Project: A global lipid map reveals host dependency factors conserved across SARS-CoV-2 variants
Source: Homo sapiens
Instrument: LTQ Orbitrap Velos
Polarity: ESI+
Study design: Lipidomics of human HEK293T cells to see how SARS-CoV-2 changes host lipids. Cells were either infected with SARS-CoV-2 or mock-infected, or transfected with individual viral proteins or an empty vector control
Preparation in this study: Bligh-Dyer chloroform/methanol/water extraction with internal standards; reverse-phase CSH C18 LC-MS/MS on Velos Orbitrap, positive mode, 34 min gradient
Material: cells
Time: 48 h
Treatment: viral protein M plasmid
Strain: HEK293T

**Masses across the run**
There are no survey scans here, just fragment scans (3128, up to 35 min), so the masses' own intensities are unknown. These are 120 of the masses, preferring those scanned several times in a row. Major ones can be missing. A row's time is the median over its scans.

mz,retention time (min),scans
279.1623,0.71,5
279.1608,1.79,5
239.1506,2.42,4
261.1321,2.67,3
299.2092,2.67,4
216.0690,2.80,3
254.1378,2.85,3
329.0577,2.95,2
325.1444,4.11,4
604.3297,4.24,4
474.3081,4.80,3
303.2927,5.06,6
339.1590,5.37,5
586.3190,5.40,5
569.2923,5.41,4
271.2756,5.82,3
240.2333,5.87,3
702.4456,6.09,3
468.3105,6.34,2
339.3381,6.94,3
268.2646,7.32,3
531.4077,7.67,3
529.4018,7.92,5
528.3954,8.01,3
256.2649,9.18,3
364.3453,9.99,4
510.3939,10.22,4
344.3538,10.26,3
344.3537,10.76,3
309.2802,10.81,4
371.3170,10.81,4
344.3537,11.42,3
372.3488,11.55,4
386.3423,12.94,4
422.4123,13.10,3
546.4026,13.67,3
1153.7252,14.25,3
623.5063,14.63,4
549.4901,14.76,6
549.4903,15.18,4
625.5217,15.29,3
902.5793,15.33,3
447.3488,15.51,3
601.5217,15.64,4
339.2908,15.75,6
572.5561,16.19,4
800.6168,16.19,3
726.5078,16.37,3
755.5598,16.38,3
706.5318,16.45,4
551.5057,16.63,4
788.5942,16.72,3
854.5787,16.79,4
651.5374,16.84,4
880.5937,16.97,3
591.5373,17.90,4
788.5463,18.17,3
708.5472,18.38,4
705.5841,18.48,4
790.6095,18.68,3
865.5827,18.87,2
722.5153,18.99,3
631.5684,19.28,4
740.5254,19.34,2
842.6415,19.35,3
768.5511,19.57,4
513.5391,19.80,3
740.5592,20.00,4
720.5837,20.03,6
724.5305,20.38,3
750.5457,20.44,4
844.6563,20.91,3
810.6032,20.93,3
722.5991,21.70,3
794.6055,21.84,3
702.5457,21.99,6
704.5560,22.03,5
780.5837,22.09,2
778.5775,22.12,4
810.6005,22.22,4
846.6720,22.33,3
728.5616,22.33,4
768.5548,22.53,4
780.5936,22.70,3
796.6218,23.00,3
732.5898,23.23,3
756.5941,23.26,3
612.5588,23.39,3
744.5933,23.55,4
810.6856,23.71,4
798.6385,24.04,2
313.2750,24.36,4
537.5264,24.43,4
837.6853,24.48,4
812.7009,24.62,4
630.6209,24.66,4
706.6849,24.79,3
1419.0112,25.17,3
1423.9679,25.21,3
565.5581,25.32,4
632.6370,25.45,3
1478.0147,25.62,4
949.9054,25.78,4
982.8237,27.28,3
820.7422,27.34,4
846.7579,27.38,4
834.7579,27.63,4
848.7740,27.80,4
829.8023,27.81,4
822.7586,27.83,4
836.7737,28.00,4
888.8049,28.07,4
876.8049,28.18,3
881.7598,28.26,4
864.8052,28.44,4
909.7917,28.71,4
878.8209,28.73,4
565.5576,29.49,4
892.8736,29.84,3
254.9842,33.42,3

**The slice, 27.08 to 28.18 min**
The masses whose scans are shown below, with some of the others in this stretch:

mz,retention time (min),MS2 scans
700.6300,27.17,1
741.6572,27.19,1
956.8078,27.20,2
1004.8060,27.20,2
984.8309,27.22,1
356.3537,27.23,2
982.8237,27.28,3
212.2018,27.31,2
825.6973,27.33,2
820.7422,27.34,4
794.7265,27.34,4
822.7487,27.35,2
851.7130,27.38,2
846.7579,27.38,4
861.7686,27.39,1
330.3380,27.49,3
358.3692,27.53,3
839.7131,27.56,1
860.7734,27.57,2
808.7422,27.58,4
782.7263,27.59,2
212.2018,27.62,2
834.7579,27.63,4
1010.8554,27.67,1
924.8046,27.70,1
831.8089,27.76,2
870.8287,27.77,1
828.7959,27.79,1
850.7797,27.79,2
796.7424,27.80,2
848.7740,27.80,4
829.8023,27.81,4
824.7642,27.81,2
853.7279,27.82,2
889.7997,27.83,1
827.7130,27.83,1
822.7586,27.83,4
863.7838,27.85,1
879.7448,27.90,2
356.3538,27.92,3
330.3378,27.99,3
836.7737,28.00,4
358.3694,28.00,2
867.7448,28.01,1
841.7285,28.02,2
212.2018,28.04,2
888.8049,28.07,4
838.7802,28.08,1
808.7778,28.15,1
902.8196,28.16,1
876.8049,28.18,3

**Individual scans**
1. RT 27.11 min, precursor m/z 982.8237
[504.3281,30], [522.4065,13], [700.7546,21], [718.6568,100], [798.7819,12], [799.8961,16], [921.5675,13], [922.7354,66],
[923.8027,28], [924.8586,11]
Tentative composition C58H113NO8P+. This ion alone may not settle the call.

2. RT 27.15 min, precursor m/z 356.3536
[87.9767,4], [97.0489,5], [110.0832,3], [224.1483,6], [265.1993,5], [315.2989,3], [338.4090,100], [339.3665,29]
The ion is C22H46NO2+. A better scan would help confirm this. Much of the strong signal is not assigned to this ion.

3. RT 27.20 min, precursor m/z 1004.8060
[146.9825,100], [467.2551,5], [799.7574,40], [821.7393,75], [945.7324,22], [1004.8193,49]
Ion C58H112NNaO8P+, likely [M+Na]+ of C58H112NO8P; structure open.
Assigned peaks: 945.7324: C55H103NaO8P+ loss of C3H9N | 467.2551: C23H41NaO6P+ | 146.9825: C2H5NaO4P+

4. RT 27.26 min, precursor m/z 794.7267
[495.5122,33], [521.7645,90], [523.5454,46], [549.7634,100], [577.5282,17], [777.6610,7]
Tentative composition C49H96NO6+. Much of the strong signal is not assigned to this ion.

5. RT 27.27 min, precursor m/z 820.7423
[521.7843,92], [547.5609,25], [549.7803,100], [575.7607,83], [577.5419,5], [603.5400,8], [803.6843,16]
The ion is C51H98NO6+. A better scan would help confirm this. Much of the strong signal is not assigned to this ion.

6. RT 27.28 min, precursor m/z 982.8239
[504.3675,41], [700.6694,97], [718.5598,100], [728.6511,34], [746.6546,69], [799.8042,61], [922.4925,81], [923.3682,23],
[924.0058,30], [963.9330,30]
Elutes with scan 3, and the two masses fit one molecule, C58H112NO8P, as [M+Na]+ there and [M+H]+ here. The ion is then C58H113NO8P+.

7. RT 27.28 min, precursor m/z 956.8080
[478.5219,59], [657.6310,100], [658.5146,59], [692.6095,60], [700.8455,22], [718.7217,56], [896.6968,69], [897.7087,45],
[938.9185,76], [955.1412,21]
Tentative composition C63H106NO5+. This ion alone may not settle the call.

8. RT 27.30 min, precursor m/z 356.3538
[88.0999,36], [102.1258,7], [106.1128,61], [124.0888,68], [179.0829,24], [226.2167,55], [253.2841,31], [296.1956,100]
Tentative composition C22H46NO2+. Much of the strong signal is not assigned to this ion.

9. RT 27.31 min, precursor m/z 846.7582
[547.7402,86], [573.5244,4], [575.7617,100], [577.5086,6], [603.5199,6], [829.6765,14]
Tentative composition C53H100NO6+. A better scan would help confirm this. Much of the strong signal is not assigned to this ion.

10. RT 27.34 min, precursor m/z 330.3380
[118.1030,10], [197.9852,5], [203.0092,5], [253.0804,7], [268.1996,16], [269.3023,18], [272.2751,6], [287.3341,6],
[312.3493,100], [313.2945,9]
Tentative composition C20H44NO2+. Much of the strong signal is not assigned to this ion.

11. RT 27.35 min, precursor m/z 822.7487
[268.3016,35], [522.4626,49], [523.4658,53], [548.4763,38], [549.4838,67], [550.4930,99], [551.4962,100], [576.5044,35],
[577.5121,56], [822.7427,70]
Tentative composition C51H98NO6+. The selected precursor is its M+2 isotope peak.

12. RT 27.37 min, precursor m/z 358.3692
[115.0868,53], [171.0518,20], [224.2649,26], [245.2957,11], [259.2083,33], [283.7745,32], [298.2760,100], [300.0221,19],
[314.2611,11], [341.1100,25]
Tentative composition C22H48NO2+.

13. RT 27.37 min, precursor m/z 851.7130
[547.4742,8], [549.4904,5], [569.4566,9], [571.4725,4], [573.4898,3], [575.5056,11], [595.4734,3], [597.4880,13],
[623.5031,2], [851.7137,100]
Ion C53H96NaO6+, likely [M+Na]+ of C53H96O6; structure open.
Assigned peaks: 851.7137: C53H96NaO6+ precursor | 623.5031: C39H68NaO4+ | 597.4880: C37H66NaO4+ | 595.4734: C37H64NaO4+ | 571.4725: C35H64NaO4+ | 569.4566: C35H62NaO4+ | 549.4904: C35H65O4+

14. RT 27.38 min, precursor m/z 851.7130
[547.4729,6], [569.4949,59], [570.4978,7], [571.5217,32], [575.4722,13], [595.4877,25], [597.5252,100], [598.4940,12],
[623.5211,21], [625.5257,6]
Ion C53H96NaO6+, likely [M+Na]+ of C53H96O6; structure open. A better scan would help confirm this.
Assigned peaks: 598.4940: C37H67NaO4+•

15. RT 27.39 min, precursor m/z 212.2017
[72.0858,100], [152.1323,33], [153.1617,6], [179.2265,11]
Tentative composition C13H26NO+. A better scan would help confirm this. Much of the strong signal is not assigned to this ion.

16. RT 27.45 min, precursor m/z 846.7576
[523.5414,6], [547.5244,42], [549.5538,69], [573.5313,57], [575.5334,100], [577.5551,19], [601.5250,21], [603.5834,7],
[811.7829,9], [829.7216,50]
Appears at about the same time as scan 13, and the two masses fit one molecule, C53H96O6, as [M+Na]+ there and [M+NH4]+ here. So this ion is probably C53H100NO6+.

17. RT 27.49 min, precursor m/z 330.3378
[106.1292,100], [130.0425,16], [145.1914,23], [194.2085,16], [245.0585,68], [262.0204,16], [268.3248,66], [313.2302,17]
Tentative composition C20H44NO2+. Much of the strong signal is not assigned to this ion.

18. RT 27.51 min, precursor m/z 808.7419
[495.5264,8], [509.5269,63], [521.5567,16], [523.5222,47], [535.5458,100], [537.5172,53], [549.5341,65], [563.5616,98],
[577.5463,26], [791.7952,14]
Tentative composition C50H98NO6+.

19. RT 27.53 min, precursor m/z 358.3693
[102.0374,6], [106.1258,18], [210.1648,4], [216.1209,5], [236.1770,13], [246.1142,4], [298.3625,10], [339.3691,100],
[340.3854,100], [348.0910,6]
Tentative composition C22H48NO2+. Much of the strong signal is not assigned to this ion.

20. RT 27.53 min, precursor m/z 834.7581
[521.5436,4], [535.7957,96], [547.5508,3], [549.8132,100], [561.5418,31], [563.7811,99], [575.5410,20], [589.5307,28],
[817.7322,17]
Tentative composition C52H100NO6+. Much of the strong signal is not assigned to this ion.

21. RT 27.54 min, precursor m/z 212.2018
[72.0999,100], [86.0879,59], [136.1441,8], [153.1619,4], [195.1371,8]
Tentative composition C13H26NO+. Much of the strong signal is not assigned to this ion.

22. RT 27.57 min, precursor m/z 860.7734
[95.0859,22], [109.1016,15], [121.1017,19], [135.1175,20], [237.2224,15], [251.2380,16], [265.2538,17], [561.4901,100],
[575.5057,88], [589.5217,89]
Level 3: TG 51:3 | C54H98O6 | [M+NH4]+.
Assigned peaks: 589.5217: C38H69O4+ | 575.5057: C37H67O4+ | 561.4901: C36H65O4+ | 265.2538: C18H33O+ | 251.2380: C17H31O+ | 237.2224: C16H29O+ | 135.1175: C10H15+ | 121.1017: C9H13+ | 109.1016: C8H13+ | 95.0859: C7H11+

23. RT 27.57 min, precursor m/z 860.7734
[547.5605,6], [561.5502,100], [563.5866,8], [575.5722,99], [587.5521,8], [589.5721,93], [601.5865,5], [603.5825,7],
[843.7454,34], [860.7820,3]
The ion is C54H102NO6+. A better scan would help confirm this.

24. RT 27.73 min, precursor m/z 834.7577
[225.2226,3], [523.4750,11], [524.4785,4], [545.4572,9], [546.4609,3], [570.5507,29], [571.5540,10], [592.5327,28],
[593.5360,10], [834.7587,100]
Tentative composition C52H100NO6+. A better scan would help confirm this.

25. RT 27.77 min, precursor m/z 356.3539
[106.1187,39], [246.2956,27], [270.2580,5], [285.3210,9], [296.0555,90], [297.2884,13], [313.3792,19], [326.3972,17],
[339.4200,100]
Tentative composition C22H46NO2+. Much of the strong signal is not assigned to this ion.

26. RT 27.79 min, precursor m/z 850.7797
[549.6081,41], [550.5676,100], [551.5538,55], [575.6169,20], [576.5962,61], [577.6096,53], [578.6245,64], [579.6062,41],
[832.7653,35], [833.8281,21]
Tentative composition C53H102NO6+. The selected precursor is its M+2 isotope peak.

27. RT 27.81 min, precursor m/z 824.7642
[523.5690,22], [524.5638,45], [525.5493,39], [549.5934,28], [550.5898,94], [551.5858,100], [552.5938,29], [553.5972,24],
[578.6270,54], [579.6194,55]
Tentative composition C51H100NO6+. The selected precursor is its M+2 isotope peak.

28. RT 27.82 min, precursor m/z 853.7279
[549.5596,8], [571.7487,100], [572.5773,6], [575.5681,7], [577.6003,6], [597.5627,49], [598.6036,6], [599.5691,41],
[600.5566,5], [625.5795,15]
The ion is C53H98NaO6+. A better scan would help confirm this.

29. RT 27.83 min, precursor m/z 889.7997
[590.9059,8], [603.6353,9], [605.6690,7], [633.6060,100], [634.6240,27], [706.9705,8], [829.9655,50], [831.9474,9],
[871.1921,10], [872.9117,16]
Tentative composition C55H105N2O6+. This ion alone may not settle the call.

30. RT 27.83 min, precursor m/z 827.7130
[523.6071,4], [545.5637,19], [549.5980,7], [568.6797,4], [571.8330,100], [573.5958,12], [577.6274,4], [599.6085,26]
The ion is C51H96NaO6+. A better scan would help confirm this. Much of the strong signal is not assigned to this ion.

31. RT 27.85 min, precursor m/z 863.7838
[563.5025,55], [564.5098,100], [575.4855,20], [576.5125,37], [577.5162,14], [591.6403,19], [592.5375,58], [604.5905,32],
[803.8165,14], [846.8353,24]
The ion is C53H103N2O6+. This ion alone may not settle the call.

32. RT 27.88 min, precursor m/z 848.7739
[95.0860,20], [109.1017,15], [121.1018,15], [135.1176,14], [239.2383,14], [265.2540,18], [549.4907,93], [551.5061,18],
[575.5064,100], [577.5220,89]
Lipid: TG 50:2 (C53H98O6, [M+NH4]+).
Assigned peaks: 577.5220: C37H69O4+ | 575.5064: C37H67O4+ | 551.5061: C35H67O4+ | 549.4907: C35H65O4+ | 265.2540: C18H33O+ | 239.2383: C16H31O+ | 135.1176: C10H15+ | 121.1018: C9H13+ | 109.1017: C8H13+ | 95.0860: C7H11+

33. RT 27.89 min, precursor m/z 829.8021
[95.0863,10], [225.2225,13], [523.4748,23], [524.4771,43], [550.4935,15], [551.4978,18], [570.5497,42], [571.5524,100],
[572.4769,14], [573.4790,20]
Small ions: 95.0863 C7H11+.

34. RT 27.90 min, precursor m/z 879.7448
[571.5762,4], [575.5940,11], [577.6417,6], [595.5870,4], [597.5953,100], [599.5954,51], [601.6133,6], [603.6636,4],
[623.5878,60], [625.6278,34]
Ion C55H100NaO6+, likely [M+Na]+ of C55H100O6; structure open. A better scan would help confirm this.
Assigned peaks: 625.6278: C42H82NaO+ | 597.5953: C40H78NaO+

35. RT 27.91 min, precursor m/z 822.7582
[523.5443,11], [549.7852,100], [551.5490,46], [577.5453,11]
The ion is C51H100NO6+. A better scan would help confirm this. Much of the strong signal is not assigned to this ion.

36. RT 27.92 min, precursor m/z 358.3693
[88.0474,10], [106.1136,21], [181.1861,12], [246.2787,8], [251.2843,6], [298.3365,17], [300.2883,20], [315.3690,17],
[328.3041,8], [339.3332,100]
Tentative composition C22H48NO2+. Much of the strong signal is not assigned to this ion.

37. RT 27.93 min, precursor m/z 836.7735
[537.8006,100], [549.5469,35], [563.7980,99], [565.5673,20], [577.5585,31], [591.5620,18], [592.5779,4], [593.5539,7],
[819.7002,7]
Tentative composition C52H102NO6+. A better scan would help confirm this. Much of the strong signal is not assigned to this ion.

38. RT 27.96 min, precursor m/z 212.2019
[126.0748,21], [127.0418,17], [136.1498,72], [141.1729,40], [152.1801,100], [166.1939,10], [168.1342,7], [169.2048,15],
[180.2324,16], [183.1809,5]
Tentative composition C13H26NO+. Much of the strong signal is not assigned to this ion.

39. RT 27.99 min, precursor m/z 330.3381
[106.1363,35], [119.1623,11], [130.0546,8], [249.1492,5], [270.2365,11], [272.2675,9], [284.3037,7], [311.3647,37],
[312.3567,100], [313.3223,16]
Tentative composition C20H44NO2+. Much of the strong signal is not assigned to this ion.

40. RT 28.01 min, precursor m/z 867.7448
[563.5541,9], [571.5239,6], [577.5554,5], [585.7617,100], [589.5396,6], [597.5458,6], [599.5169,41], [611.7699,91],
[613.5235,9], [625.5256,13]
The ion is C54H100NaO6+. A better scan would help confirm this. Much of the strong signal is not assigned to this ion.

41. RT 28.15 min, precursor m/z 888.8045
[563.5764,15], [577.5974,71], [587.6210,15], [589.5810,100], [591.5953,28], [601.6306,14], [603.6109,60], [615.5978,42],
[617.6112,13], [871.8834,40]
The ion is C56H106NO6+.
Assigned peaks: 615.5978: C41H77NO2+• | 603.6109: C41H79O2+ | 601.6306: C42H81O+

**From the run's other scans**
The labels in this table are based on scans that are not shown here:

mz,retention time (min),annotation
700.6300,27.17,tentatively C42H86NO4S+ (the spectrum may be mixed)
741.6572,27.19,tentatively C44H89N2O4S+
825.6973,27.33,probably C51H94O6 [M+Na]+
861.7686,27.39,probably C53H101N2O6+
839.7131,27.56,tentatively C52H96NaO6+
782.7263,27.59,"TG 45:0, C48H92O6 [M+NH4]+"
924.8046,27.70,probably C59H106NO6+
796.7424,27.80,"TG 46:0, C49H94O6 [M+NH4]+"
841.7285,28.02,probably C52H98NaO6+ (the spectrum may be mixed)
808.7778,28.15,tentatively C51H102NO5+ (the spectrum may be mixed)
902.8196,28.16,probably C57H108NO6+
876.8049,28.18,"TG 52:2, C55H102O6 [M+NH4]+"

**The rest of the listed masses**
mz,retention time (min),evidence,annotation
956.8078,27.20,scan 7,tentatively C63H106NO5+
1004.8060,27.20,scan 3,probably C58H112NO8P [M+Na]+
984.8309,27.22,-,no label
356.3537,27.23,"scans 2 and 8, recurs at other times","probably C22H46NO2+ (the spectrum may be mixed) (perhaps background, or a peak's tail)"
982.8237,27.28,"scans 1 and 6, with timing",probably [M+H]+ of the molecule that gives 1004.8060 (C58H112NO8P)
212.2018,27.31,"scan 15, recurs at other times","tentatively C13H26NO+ (the spectrum may be mixed) (perhaps background, or a peak's tail)"
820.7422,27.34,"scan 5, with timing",probably [M+NH4]+ of the molecule that gives 825.6973 (C51H94O6)
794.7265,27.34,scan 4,tentatively C49H96NO6+ (the spectrum may be mixed)
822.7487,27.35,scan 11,perhaps an isotope peak of C51H98NO6+
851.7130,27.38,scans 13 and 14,probably C53H96O6 [M+Na]+
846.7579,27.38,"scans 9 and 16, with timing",probably [M+NH4]+ of the molecule that gives 851.7130 (C53H96O6)
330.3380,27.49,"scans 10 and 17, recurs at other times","tentatively C20H44NO2+ (the spectrum may be mixed) (perhaps background, or a peak's tail)"
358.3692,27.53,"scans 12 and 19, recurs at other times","tentatively C22H48NO2+ (perhaps background, or a peak's tail)"
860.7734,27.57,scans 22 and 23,"TG 51:3, C54H98O6 [M+NH4]+"
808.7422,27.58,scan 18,tentatively C50H98NO6+
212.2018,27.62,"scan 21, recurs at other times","tentatively C13H26NO+ (the spectrum may be mixed) (perhaps background, or a peak's tail)"
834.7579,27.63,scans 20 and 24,tentatively C52H100NO6+ (the spectrum may be mixed)
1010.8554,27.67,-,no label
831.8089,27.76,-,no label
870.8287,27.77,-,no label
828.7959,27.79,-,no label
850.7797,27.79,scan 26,perhaps an isotope peak of C53H102NO6+
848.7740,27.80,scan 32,"TG 50:2, C53H98O6 [M+NH4]+"
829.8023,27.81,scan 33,no label
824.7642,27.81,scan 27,perhaps an isotope peak of C51H100NO6+
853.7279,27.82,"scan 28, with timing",probably [M+Na]+ of the molecule that gives 848.7740 (TG 50:2)
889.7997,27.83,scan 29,tentatively C55H105N2O6+
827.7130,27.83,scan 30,probably C51H96NaO6+ (the spectrum may be mixed)
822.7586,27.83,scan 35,probably C51H100NO6+ (the spectrum may be mixed)
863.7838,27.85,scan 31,probably C53H103N2O6+
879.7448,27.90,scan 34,probably C55H100O6 [M+Na]+
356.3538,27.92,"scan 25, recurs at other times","tentatively C22H46NO2+ (the spectrum may be mixed) (perhaps background, or a peak's tail)"
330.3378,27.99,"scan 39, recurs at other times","tentatively C20H44NO2+ (the spectrum may be mixed) (perhaps background, or a peak's tail)"
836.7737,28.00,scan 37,tentatively C52H102NO6+ (the spectrum may be mixed)
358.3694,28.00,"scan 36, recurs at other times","tentatively C22H48NO2+ (the spectrum may be mixed) (perhaps background, or a peak's tail)"
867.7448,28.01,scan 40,probably C54H100NaO6+ (the spectrum may be mixed)
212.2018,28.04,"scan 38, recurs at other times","tentatively C13H26NO+ (the spectrum may be mixed) (perhaps background, or a peak's tail)"
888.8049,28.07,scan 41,C56H106NO6+
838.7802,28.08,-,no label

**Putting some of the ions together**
- At 27.20 min, 2 masses probably come from one molecule, C58H112NO8P: 1004.8060 [M+Na]+ and 982.8237 [M+H]+.
- At 27.33 min, 2 masses probably come from one molecule, C51H94O6: 825.6973 [M+Na]+ and 820.7422 [M+NH4]+.
- At 27.38 min, 2 masses probably come from one molecule, C53H96O6: 851.7130 [M+Na]+ and 846.7579 [M+NH4]+.
- At 27.80 min, 2 masses probably come from one molecule, TG 50:2 (C53H98O6): 848.7740 [M+NH4]+ and 853.7279 [M+Na]+.